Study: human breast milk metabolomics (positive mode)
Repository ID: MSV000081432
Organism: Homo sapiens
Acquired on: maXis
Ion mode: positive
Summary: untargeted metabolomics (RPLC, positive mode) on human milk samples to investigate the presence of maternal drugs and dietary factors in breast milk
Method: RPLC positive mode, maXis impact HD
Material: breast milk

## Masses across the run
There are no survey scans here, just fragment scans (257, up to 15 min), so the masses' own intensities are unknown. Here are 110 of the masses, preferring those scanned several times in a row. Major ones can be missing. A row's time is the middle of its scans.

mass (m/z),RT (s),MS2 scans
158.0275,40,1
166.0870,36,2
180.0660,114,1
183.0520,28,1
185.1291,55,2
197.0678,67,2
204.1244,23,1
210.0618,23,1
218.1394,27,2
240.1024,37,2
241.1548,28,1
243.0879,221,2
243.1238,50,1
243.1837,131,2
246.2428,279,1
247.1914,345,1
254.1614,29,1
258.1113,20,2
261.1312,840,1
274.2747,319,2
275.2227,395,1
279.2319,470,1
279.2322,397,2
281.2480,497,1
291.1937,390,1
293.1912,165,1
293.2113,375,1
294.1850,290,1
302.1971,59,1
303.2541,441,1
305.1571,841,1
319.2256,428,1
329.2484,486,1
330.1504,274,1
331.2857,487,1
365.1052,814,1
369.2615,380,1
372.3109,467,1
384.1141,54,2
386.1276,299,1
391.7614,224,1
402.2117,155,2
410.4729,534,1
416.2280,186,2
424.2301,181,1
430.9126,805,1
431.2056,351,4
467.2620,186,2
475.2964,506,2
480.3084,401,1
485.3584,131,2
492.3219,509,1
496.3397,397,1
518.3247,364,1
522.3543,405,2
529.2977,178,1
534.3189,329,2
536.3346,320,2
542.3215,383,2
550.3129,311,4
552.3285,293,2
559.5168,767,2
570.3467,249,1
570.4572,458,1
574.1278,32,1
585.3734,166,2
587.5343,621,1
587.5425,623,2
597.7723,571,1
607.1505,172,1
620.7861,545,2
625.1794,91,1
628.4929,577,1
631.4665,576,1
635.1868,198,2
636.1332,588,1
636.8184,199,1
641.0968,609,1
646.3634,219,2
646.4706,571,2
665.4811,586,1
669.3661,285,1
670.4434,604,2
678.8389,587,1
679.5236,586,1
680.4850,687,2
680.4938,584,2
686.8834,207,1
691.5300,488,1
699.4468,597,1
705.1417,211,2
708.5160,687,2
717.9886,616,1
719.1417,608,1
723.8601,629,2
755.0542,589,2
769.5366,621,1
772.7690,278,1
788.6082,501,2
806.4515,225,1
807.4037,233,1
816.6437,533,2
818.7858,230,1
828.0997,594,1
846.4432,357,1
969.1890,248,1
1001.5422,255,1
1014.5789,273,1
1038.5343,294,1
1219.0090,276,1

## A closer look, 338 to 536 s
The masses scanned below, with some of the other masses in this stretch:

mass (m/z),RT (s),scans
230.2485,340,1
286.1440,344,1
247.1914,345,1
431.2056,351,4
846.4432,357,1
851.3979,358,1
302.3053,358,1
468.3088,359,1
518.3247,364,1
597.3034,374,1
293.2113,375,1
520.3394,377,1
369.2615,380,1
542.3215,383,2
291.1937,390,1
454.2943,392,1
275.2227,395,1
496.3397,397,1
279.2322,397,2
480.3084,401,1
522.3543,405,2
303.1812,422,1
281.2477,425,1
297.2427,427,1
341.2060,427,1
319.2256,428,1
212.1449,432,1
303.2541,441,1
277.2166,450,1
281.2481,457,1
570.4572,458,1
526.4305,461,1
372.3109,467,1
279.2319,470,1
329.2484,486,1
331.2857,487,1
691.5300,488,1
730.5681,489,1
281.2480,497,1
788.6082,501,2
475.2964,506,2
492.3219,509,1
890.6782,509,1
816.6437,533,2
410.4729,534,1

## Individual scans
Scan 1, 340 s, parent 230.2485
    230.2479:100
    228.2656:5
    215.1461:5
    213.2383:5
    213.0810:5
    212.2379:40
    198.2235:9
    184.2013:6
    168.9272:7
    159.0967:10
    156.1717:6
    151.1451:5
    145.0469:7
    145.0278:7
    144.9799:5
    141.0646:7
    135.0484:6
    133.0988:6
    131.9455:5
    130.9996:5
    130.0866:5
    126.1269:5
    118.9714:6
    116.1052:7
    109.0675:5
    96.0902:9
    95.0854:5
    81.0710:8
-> Ion formula probably C14H32NO+.

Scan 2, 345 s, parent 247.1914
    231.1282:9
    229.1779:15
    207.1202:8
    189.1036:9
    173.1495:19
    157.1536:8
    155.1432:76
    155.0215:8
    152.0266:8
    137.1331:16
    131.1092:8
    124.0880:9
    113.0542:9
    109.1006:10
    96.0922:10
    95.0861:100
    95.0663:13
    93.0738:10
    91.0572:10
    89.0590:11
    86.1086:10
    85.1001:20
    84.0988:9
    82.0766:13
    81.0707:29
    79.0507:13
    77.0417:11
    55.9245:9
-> Tentatively the lipid MG 10:0 (C13H26O4, [M+H]+). (p = 0.58).
Fragment ions: 81.0707: C6H9+; 85.1001: C6H13+; 89.0590: C4H9O2+; 95.0861: C7H11+; 109.1006: C8H13+; 137.1331: C10H17+; 155.1432: C10H19O+ (loss of C3H8O3); 229.1779: C13H25O3+ (loss of H2O)

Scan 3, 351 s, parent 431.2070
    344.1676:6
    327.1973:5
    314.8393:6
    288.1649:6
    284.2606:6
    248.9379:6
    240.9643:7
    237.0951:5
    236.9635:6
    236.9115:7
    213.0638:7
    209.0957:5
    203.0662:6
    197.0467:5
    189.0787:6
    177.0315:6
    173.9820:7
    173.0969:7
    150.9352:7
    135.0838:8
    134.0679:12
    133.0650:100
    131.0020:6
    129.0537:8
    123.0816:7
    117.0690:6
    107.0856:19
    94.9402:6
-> Composition C24H31O7+; not identified further. A better scan would help confirm this. (p = 0.95).
Fragment ions: 107.0856: C8H11+; 117.0690: C9H9+; 123.0816: C8H11O+; 129.0537: C6H9O3+; 133.0650: C9H9O+; 173.0969: C12H13O+; 197.0467: C9H9O5+; 209.0957: C15H13O+; 237.0951: C9H17O7+; 327.1973: C21H27O3+

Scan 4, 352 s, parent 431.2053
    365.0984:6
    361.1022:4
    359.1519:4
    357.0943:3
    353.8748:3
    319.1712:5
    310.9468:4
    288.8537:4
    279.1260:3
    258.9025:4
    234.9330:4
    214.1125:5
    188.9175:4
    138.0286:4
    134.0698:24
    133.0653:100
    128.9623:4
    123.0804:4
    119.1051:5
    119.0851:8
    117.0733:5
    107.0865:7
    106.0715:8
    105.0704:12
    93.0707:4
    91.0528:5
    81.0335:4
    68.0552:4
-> Composition C24H31O7+; not identified further. A better scan would help confirm this. (p = 0.95).
Fragment ions: 91.0528: C7H7+; 105.0704: C8H9+; 107.0865: C8H11+; 119.0851: C9H11+; 133.0653: C9H9O+; 319.1712: C22H23O2+

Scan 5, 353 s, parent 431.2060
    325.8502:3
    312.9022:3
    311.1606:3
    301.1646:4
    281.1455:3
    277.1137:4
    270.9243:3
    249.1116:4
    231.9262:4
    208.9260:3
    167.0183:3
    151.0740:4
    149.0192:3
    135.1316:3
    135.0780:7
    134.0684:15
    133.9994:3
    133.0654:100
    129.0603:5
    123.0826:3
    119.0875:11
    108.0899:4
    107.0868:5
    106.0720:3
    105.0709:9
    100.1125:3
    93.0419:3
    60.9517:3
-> Composition C24H31O7+; not identified further. A better scan would help confirm this. (p = 0.95).
Fragment ions: 105.0709: C8H9+; 107.0868: C8H11+; 119.0875: C9H11+; 133.0654: C9H9O+

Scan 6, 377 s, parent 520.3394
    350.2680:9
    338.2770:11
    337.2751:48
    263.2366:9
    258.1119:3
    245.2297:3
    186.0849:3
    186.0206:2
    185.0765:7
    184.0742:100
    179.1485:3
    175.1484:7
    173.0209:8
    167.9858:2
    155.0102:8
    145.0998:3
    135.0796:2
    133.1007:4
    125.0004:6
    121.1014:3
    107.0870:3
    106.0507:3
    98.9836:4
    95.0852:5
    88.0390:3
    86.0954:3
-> Tentatively the lipid LPC 18:2 (C26H50NO7P, [M+H]+). A better scan would help confirm this. (p = 0.51).
Fragment ions: 95.0852: C7H11+; 125.0004: C2H6O4P+; 155.0102: C3H8O5P+; 173.0209: C3H10O6P+; 175.1484: C13H19+; 184.0742: C5H15NO4P+; 263.2366: C18H31O+; 337.2751: C21H37O3+; 350.2680: C21H36NO3+

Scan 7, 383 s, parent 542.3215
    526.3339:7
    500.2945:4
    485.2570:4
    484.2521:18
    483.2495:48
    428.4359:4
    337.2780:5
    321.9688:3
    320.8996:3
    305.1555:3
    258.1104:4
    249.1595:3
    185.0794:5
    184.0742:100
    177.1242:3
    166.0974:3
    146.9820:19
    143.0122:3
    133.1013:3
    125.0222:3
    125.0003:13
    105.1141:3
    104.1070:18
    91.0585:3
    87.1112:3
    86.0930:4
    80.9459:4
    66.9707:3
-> Ion formula probably C26H50NNaO7P+. (p = 0.73). Likely class: Glycerophospholipids.
Fragment ions: 104.1070: C5H14NO+; 146.9820: C2H5NaO4P+; 483.2495: C23H41NaO7P+ (loss of C3H9N)

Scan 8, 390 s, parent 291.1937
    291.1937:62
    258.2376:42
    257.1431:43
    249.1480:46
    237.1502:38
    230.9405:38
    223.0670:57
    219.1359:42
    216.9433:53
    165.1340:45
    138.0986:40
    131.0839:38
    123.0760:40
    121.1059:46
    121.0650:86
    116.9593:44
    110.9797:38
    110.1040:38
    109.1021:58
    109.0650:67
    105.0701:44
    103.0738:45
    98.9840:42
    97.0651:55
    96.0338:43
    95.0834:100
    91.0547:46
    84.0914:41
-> Ion formula probably C18H27O3+. A better scan would help confirm this. Much of the strong signal is not assigned to this ion.

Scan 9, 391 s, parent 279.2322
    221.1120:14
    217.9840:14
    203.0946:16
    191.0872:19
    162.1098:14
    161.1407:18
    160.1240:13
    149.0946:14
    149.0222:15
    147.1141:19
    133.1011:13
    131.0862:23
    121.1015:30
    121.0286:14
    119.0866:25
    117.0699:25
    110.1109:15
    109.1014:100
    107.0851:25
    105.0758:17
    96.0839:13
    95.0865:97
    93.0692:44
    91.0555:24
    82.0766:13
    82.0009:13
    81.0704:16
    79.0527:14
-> Composition C18H31O2+; not identified further. (p = 1.00).
Fragment ions: 79.0527: C6H7+; 81.0704: C6H9+; 91.0555: C7H7+; 93.0692: C7H9+; 95.0865: C7H11+; 107.0851: C8H11+; 109.1014: C8H13+; 117.0699: C9H9+; 119.0866: C9H11+; 121.1015: C9H13+; 131.0862: C10H11+; 133.1011: C10H13+

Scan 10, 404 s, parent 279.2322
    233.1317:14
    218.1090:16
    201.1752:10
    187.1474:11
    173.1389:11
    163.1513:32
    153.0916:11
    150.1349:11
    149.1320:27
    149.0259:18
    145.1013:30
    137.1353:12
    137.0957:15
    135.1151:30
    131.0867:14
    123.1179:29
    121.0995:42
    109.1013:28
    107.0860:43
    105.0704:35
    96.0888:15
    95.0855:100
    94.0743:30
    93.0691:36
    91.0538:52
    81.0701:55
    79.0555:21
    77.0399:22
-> Likely the lipid FA 18:3 (C18H30O2, [M+H]+). (p = 0.70).
Fragment ions: 77.0399: C6H5+; 79.0555: C6H7+; 81.0701: C6H9+; 91.0538: C7H7+; 93.0691: C7H9+; 95.0855: C7H11+; 105.0704: C8H9+; 107.0860: C8H11+; 109.1013: C8H13+; 123.1179: C9H15+; 131.0867: C10H11+; 137.0957: C9H13O+; 145.1013: C11H13+; 149.1320: C11H17+; 153.0916: C9H13O2+

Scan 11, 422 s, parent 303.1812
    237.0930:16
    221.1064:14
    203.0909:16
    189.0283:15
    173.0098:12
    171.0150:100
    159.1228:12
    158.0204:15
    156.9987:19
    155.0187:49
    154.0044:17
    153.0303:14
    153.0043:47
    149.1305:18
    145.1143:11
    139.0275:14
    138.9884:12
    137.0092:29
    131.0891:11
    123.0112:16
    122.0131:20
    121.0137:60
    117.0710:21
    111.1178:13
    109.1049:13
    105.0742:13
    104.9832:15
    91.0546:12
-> By mass alone: 111.1178 C8H15+, 91.0546 C7H7+. No confident formula. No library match.

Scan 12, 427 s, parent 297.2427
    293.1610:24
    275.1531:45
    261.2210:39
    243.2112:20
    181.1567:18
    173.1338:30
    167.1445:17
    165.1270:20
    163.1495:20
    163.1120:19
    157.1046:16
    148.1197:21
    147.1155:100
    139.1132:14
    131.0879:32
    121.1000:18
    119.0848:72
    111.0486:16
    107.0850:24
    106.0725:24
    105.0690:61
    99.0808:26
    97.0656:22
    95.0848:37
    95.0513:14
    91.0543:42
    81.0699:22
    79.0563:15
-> Likely formula C18H32O3 ([M+H]+, ion C18H33O3+). (p = 0.75).
Fragment ions: 81.0699: C6H9+; 91.0543: C7H7+; 95.0848: C7H11+; 97.0656: C6H9O+; 99.0808: C6H11O+; 105.0690: C8H9+; 107.0850: C8H11+; 119.0848: C9H11+; 121.1000: C9H13+; 139.1132: C9H15O+; 147.1155: C11H15+; 163.1120: C11H15O+; 163.1495: C12H19+; 165.1270: C11H17O+; 167.1445: C11H19O+; 243.2112: C18H27+ (loss of 3 H2O); 261.2210: C18H29O+ (loss of 2 H2O)

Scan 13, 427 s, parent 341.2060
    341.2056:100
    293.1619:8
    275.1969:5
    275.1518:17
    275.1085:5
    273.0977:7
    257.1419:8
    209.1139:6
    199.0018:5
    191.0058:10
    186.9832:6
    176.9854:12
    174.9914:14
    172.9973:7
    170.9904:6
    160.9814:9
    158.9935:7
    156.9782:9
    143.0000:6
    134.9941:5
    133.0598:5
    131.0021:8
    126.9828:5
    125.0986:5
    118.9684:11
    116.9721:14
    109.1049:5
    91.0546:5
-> Comes out with scan 12, and the two masses fit one molecule, C18H32O3, as [M+H]+ there and [M+2Na-H]+ here. Without that clue: By mass alone: 91.0546 C7H7+. No confident formula. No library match.

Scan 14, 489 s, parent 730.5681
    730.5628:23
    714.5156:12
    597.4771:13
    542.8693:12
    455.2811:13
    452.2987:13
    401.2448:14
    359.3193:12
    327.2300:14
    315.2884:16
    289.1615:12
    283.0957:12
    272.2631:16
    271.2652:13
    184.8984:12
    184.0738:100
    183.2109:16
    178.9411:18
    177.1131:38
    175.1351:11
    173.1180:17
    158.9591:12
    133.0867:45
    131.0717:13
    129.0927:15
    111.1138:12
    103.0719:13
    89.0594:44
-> By mass alone: 129.0927 C7H13O2+, 89.0594 C4H9O2+. No confident formula. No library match.

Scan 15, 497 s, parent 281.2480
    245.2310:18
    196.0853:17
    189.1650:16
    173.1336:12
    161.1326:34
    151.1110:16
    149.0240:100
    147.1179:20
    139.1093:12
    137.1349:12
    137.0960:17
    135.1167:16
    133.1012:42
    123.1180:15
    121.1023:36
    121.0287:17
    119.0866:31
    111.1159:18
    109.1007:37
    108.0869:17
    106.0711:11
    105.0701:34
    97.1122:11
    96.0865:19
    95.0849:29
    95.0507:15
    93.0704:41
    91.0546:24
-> Composition C18H33O2+; not identified further. (p = 0.99).
Fragment ions: 91.0546: C7H7+; 93.0704: C7H9+; 95.0507: C6H7O+; 95.0849: C7H11+; 105.0701: C8H9+; 109.1007: C8H13+; 111.1159: C8H15+; 119.0866: C9H11+; 121.1023: C9H13+; 123.1180: C9H15+; 133.1012: C10H13+; 135.1167: C10H15+; 137.0960: C9H13O+; 147.1179: C11H15+; 151.1110: C10H15O+

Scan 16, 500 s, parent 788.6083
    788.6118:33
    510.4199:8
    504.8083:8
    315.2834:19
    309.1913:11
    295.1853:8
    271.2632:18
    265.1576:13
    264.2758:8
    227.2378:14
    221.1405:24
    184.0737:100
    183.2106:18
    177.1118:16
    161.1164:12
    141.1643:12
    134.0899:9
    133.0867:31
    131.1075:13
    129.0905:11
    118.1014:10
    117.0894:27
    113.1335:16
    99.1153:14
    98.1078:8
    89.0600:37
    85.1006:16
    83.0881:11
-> By mass alone: 141.1643 C10H21+, 113.1335 C8H17+, 89.0600 C4H9O2+, 85.1006 C6H13+. No confident formula. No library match.

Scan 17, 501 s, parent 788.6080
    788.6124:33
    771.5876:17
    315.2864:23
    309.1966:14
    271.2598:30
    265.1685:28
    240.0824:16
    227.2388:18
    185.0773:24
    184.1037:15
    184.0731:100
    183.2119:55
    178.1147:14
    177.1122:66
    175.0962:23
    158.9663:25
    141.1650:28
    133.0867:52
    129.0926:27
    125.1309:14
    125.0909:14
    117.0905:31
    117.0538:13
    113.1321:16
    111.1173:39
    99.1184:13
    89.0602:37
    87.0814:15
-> Precursor loses NH3 to 771.5876. By mass alone: 141.1650 C10H21+, 129.0926 C7H13O2+, 117.0538 C5H9O3+, 113.1321 C8H17+, 111.1173 C8H15+, 99.1184 C7H15+, 89.0602 C4H9O2+. No confident formula. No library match.

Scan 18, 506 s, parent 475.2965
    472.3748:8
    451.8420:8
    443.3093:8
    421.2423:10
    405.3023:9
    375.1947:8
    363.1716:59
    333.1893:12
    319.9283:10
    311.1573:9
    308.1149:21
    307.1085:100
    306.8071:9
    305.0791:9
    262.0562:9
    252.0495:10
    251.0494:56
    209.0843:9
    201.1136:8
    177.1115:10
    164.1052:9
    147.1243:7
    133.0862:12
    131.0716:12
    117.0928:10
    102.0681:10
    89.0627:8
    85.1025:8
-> [M+H]+ of C28H43O4P; best candidate, uncertain: bis(2,4-ditert-butylphenyl) hydrogen phosphate, CC(C)(C)c1ccc(OP(=O)(O)Oc2ccc(C(C)(C)C)cc2C(C)(C)C)c(C(C)(C)C)c1. (p = 0.51). Likely class: Organic phosphoric acids and derivatives. A better scan would help confirm this.
Possible structures for C28H43O4P [M+H]+ (probability): bis(2,4-ditert-butylphenyl) hydrogen phosphate, CC(C)(C)c1ccc(OP(=O)(O)Oc2ccc(C(C)(C)C)cc2C(C)(C)C)c(C(C)(C)C)c1 0.51; none of these 0.49
Fragment ions: 85.1025: C6H13+; 307.1085: C16H20O4P+; 363.1716: C20H28O4P+

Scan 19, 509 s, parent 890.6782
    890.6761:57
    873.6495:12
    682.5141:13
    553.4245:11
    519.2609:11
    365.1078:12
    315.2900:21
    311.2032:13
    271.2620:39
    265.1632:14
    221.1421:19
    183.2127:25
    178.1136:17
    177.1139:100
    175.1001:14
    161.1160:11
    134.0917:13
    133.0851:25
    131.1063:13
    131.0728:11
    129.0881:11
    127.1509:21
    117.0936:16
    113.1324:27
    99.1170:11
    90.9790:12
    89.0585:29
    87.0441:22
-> Precursor loses NH3 to 873.6495. By mass alone: 113.1324 C8H17+, 99.1170 C7H15+, 89.0585 C4H9O2+, 87.0441 C4H7O2+. No confident formula. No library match.

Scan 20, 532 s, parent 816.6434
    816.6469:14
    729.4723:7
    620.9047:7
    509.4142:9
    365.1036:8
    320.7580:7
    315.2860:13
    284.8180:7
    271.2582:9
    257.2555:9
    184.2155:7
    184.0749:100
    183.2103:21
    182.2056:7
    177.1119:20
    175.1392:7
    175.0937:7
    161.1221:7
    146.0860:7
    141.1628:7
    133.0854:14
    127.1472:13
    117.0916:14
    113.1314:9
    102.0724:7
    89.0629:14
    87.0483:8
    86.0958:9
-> Tentatively the lipid PC 38:1 (C46H90NO8P, [M+H]+). (p = 0.56).
Fragment ions: 86.0958: C5H12N+; 113.1314: C8H17+; 117.0916: C6H13O2+; 127.1472: C9H19+; 141.1628: C10H21+; 183.2103: C13H27+; 509.4142: C31H58O3P+; 816.6469: C46H91NO8P+ precursor

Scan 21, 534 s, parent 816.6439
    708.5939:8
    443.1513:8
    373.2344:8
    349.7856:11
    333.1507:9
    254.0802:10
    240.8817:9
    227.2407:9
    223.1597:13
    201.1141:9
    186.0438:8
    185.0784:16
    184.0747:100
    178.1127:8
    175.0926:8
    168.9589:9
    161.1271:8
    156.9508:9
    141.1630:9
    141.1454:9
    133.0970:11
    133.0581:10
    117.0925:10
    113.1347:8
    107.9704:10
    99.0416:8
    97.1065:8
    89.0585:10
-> By mass alone: 141.1630 C10H21+, 117.0925 C6H13O2+, 89.0585 C4H9O2+. No confident formula. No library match.

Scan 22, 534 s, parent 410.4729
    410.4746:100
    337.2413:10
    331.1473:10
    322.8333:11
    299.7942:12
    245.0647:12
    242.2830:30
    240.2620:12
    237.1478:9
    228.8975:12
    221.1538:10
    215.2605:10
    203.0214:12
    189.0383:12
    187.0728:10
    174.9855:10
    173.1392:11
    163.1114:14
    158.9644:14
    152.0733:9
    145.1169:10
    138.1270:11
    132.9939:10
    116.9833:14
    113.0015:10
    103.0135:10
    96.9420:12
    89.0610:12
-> Ion formula probably C28H60N+. Much of the strong signal is not assigned to this ion.

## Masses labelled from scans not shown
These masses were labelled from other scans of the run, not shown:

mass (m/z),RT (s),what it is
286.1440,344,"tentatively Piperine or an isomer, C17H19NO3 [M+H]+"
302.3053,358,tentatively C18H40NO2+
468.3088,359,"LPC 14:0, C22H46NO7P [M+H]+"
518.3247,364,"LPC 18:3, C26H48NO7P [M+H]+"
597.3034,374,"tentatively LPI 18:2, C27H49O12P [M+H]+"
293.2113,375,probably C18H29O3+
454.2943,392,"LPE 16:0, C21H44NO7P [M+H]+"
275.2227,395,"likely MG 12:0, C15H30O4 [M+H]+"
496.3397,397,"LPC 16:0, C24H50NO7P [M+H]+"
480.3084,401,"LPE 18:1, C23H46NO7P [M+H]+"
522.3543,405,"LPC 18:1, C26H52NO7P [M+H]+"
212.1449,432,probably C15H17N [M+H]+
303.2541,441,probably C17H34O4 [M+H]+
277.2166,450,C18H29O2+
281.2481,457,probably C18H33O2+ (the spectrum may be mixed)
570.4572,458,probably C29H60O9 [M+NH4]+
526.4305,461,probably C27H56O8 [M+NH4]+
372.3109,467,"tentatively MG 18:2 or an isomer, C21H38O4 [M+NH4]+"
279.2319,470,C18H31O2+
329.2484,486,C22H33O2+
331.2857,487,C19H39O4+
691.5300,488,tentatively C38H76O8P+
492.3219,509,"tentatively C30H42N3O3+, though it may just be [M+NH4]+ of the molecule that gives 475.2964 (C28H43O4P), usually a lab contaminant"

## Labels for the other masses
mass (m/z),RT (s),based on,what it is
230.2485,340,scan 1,tentatively C14H32NO+
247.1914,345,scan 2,"tentatively MG 10:0, C13H26O4 [M+H]+"
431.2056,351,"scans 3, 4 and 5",probably C24H31O7+
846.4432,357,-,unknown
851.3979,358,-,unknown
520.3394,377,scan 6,"tentatively LPC 18:2, C26H50NO7P [M+H]+"
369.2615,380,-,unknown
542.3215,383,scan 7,tentatively C26H50NNaO7P+
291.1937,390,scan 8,tentatively C18H27O3+ (the spectrum may be mixed)
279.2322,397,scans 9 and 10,"likely FA 18:3, C18H30O2 [M+H]+"
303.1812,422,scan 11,unknown
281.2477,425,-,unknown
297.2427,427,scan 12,probably C18H32O3 [M+H]+
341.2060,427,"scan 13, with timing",probably [M+2Na-H]+ of the molecule that gives 297.2427 (C18H32O3)
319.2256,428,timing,probably [M+Na]+ of the molecule that gives 297.2427 (C18H32O3)
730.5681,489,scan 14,unknown
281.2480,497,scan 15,C18H33O2+
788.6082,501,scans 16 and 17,unknown
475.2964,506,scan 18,"tentatively bis(2,4-ditert-butylphenyl) hydrogen phosphate, C28H43O4P [M+H]+, usually a lab contaminant"
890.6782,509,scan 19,unknown
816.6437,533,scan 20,"tentatively PC 38:1, C46H90NO8P [M+H]+"
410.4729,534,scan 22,tentatively C28H60N+ (the spectrum may be mixed)

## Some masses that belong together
- At 427 s, 3 masses probably come from one molecule, C18H32O3: 297.2427 [M+H]+, 319.2256 [M+Na]+ and 341.2060 [M+2Na-H]+.